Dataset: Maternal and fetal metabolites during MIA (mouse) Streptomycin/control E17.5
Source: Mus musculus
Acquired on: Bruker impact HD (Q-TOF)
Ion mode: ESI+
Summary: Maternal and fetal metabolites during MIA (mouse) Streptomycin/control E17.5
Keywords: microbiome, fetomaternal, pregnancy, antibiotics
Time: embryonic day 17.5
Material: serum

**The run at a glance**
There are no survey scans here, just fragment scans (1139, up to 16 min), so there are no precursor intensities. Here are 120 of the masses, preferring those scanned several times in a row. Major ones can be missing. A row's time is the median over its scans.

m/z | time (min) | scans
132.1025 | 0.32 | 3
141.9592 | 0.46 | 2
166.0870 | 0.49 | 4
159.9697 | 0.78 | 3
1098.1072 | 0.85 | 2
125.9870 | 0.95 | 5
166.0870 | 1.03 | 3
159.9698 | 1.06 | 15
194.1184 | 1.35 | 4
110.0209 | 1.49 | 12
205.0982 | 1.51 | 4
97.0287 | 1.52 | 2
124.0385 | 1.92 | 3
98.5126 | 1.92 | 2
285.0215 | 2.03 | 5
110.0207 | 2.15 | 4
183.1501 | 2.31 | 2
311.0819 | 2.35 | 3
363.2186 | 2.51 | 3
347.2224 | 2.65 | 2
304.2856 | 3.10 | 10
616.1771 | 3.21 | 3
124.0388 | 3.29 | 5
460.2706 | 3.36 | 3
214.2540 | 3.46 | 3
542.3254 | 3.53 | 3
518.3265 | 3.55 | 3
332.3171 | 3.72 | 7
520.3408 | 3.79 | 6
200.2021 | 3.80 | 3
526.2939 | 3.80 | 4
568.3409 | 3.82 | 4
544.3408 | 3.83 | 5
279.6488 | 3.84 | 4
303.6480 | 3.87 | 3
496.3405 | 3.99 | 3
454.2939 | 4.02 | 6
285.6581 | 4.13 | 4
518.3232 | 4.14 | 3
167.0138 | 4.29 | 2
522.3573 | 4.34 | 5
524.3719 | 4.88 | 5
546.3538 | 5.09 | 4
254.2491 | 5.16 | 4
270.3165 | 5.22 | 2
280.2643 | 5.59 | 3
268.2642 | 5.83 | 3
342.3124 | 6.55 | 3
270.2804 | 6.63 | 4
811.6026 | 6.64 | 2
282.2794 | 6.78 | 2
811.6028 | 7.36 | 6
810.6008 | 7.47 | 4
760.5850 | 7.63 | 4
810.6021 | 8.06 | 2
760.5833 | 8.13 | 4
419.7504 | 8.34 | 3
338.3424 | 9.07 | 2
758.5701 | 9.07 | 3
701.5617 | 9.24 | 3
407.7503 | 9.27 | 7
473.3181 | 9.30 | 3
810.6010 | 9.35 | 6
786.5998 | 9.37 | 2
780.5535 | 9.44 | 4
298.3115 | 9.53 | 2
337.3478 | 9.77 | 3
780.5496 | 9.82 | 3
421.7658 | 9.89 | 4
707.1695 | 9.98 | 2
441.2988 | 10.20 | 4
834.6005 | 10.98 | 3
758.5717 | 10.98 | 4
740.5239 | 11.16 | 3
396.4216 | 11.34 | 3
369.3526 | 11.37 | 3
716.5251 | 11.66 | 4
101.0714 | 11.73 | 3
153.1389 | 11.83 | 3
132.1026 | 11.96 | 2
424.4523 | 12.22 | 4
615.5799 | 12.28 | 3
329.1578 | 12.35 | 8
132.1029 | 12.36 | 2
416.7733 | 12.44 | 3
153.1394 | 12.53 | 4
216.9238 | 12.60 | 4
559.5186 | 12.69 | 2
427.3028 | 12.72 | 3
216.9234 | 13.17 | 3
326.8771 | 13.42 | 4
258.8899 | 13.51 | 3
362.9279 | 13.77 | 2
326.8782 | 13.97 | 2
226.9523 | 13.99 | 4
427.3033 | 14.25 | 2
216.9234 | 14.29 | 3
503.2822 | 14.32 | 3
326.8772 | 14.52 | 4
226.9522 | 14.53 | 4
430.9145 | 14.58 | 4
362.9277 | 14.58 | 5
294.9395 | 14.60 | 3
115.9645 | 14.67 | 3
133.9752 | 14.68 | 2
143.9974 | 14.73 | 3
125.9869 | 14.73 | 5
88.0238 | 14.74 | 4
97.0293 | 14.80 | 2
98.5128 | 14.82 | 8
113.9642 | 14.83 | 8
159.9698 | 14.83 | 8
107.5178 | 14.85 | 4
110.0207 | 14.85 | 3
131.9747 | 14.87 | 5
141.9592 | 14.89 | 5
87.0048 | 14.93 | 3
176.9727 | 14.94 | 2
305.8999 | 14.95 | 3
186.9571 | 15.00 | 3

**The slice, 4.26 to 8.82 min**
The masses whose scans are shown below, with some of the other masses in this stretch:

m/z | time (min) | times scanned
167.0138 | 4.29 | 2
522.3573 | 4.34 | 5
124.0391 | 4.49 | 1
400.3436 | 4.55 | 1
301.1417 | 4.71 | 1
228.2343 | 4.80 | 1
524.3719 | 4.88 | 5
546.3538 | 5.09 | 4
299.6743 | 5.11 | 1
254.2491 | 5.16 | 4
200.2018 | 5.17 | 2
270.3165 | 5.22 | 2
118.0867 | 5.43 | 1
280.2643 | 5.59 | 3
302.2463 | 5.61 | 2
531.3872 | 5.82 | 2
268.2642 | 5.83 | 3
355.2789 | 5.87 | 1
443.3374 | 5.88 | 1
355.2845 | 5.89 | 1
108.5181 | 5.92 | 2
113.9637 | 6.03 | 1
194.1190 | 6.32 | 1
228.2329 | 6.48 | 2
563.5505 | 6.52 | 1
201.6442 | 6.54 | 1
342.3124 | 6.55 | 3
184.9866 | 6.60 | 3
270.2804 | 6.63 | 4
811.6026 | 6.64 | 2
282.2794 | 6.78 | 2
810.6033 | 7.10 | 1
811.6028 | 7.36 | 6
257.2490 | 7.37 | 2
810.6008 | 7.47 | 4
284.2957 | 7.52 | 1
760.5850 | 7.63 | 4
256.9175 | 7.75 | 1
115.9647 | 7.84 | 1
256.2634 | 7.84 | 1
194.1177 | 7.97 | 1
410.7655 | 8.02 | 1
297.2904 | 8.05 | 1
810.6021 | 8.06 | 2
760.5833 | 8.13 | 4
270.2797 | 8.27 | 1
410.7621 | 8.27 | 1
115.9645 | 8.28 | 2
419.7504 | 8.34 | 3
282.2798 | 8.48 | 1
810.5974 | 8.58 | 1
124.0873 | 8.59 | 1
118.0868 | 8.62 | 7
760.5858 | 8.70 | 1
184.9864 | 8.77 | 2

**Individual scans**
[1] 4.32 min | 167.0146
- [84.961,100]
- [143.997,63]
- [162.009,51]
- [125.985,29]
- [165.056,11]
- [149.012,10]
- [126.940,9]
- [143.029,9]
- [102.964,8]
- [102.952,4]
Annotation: Probably not a sample metabolite as such: manganese adduct ion, MnC6H10NO+.

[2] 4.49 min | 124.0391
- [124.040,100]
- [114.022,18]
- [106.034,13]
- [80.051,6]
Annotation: C6H6NO2+; most likely C6H5NO2 as [M+H]+. No structure assigned.

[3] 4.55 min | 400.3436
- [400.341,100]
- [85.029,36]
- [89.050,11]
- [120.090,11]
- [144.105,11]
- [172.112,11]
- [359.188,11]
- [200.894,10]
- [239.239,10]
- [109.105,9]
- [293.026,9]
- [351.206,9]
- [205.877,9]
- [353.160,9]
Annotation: Tentative composition C23H46NO4+.

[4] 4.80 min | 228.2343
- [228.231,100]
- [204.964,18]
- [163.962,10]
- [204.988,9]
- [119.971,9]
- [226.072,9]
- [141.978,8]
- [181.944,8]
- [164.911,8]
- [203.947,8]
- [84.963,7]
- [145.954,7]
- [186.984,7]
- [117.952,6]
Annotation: Tentative composition C14H30NO+. This spectrum alone may not be enough to confirm it.

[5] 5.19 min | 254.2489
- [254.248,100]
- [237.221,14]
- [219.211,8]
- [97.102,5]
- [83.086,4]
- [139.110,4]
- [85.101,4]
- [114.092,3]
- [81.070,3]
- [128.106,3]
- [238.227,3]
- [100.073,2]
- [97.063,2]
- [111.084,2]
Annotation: A weak lead: FA 16:1 amide, C16H31NO, [M+H]+.
Fragment ions: 254.248 C16H32NO+ (precursor) | 237.221 C16H29O+ (loss of NH3) | 219.211 C16H27+ (loss of H2O + NH3) | 128.106 C7H14NO+ | 114.092 C6H12NO+ | 97.102 C7H13+ | 85.101 C6H13+ | 83.086 C6H11+ | 81.070 C6H9+

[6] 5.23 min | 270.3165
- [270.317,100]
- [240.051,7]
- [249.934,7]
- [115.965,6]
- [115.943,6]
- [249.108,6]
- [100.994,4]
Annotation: Tentative composition C18H40N+. This scan alone may not settle the call.

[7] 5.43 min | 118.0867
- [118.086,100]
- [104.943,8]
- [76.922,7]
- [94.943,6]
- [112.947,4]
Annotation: Ion formula C5H12NO2+; adduct and structure open.

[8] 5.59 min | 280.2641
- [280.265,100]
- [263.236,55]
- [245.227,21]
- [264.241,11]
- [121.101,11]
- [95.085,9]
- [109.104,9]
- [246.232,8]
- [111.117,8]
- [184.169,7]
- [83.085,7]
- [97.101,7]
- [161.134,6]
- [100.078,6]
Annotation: A weak lead: FA 18:2 amide, C18H33NO, [M+H]+.
Fragment ions: 280.265 C18H34NO+ (precursor) | 263.236 C18H31O+ (loss of NH3) | 245.227 C18H29+ (loss of H2O + NH3) | 184.169 C11H22NO+ (loss of C7H12) | 121.101 C9H13+ | 111.117 C8H15+ | 97.101 C7H13+ | 95.085 C7H11+ | 83.085 C6H11+

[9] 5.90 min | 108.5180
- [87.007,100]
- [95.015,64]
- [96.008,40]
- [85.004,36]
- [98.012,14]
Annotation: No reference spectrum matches. Formula: undetermined.

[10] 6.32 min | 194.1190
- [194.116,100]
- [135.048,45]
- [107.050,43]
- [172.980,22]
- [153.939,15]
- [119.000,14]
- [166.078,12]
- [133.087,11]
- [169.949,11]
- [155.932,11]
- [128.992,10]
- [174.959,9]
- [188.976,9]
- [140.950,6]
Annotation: Tentative composition C11H16NO2+. This scan alone may not settle the call.

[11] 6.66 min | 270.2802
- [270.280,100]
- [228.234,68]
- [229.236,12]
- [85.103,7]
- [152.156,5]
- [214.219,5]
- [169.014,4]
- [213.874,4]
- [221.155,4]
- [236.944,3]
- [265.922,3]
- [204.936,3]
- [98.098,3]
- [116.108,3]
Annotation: C17H36NO+; most likely C17H35NO as [M+H]+. No structure assigned. This scan alone may not settle the call.
Fragment ions: 270.280 C17H36NO+ (precursor) | 228.234 C14H30NO+ (loss of C3H6) | 116.108 C6H14NO+

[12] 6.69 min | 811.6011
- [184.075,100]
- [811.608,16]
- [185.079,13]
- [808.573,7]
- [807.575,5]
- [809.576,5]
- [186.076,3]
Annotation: A weak lead: PC 38:4, C46H84NO8P, [M+H]+. What was isolated is the M+1 isotope of that ion.

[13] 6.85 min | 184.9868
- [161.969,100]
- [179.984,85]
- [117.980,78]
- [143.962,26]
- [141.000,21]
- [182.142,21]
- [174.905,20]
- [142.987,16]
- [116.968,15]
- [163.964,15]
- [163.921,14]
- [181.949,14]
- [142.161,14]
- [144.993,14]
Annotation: Likely inorganic or metal-containing ion.

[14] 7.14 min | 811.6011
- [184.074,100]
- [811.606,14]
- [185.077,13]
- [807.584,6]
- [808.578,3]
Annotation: A weak lead: PC 38:4, C46H84NO8P, [M+H]+. What was isolated is the M+1 isotope of that ion.

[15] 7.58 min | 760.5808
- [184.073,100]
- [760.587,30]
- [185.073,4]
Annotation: C42H83NO8P+; most likely C42H82NO8P as [M+H]+. No structure assigned.
Fragment ions: 760.587 C42H83NO8P+ (precursor) | 184.073 C5H15NO4P+

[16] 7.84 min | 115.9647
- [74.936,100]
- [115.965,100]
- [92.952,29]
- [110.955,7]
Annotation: Probably not a sample metabolite as such: nickel adduct ion, NiC2H4NO+.

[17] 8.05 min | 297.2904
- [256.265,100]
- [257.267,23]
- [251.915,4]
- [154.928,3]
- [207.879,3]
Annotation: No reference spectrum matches. Ranked ion formulas (unconfirmed): C18H37N2O+, score 0.13.

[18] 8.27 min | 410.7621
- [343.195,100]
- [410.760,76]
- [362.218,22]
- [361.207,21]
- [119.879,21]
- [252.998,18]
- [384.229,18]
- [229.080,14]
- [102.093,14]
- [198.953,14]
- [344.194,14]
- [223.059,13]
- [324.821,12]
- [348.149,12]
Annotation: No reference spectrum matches. Formula: undetermined.

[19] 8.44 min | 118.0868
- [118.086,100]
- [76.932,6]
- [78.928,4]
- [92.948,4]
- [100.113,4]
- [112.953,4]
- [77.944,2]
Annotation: Tentative composition C5H12NO2+. This scan alone may not settle the call.

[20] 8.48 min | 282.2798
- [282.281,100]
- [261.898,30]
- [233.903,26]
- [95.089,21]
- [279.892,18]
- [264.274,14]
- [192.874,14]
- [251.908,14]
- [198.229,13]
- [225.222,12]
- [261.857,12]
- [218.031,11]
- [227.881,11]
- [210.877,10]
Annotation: Tentative composition C18H36NO+. Some main peaks are unassigned, so the spectrum may be mixed.

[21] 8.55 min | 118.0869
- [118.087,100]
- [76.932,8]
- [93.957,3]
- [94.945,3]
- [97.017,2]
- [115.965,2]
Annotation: Tentative composition C5H12NO2+.

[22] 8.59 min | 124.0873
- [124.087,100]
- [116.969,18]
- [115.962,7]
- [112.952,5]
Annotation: Tentative composition C6H10N3+.

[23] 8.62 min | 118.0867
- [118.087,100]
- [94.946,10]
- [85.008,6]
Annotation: Tentative composition C5H12NO2+. This scan alone may not settle the call.

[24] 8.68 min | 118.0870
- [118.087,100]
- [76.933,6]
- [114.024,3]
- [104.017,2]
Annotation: Tentative composition C5H12NO2+.

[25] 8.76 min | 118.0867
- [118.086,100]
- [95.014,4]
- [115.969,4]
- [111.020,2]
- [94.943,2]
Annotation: Ion formula C5H12NO2+; adduct and structure open.

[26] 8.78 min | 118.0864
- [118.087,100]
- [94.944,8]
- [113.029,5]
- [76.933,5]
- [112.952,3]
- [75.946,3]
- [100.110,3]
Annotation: Tentative composition C5H12NO2+. This scan alone may not settle the call.

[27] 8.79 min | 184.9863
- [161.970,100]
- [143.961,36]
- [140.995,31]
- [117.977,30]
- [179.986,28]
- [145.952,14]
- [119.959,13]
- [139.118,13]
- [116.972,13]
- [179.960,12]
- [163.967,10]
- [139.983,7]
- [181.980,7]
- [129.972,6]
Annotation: Likely inorganic or metal-containing ion.

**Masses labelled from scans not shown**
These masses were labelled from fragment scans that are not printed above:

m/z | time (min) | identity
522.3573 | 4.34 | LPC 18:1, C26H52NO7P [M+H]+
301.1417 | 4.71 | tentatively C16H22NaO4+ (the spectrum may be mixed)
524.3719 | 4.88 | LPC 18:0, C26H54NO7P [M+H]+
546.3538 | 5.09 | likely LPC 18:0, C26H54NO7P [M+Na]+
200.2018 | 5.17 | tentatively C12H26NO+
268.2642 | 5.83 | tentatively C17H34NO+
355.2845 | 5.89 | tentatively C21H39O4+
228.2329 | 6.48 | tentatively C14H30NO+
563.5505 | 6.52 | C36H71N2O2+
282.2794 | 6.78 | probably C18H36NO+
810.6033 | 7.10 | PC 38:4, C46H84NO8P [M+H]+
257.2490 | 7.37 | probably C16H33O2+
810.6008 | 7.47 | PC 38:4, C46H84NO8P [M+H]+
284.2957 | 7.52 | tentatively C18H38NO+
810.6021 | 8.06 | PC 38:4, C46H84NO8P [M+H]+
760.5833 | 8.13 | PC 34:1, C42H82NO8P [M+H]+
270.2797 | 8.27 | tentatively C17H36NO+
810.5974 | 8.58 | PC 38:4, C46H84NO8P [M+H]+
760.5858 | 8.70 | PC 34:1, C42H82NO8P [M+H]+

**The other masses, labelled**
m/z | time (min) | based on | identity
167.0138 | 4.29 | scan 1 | probably a manganese adduct ion
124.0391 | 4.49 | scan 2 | probably C6H5NO2 [M+H]+
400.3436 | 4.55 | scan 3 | tentatively C23H46NO4+
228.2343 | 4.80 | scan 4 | tentatively C14H30NO+
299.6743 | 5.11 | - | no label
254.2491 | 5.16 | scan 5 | tentatively FA 16:1 amide, C16H31NO [M+H]+
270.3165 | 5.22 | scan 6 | tentatively C18H40N+
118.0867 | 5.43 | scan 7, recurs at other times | probably C5H12NO2+ (perhaps background, or a peak's tail)
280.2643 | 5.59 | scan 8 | tentatively FA 18:2 amide, C18H33NO [M+H]+
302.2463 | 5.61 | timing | probably [M+Na]+ of the molecule that gives 280.2643 (tentatively FA 18:2 amide)
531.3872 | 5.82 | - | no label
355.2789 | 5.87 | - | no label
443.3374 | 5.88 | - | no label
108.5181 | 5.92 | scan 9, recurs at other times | no label (perhaps background, or a peak's tail)
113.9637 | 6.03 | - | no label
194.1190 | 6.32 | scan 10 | tentatively C11H16NO2+
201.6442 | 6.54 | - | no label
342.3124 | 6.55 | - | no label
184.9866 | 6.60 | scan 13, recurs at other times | probably an inorganic or metal-containing ion (perhaps background, or a peak's tail)
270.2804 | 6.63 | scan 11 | probably C17H35NO [M+H]+
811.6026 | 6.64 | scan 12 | perhaps an isotope peak of C46H85NO8P+
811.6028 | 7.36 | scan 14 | perhaps an isotope peak of C46H85NO8P+
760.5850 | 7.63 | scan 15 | probably C42H82NO8P [M+H]+
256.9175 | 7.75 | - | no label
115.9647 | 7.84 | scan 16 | probably a nickel adduct ion
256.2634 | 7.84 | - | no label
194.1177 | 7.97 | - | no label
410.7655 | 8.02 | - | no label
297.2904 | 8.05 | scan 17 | no label
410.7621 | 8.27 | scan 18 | no label
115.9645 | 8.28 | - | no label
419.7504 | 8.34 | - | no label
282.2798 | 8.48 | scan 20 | tentatively C18H36NO+ (the spectrum may be mixed)
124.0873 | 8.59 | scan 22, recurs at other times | tentatively C6H10N3+ (perhaps background, or a peak's tail)
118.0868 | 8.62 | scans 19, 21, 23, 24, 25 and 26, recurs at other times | tentatively C5H12NO2+ (perhaps background, or a peak's tail)
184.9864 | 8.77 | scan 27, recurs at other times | probably an inorganic or metal-containing ion (perhaps background, or a peak's tail)

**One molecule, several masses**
- At 5.59 min, 2 masses probably come from one molecule, tentatively FA 18:2 amide (C18H33NO): 280.2643 [M+H]+ and 302.2463 [M+Na]+.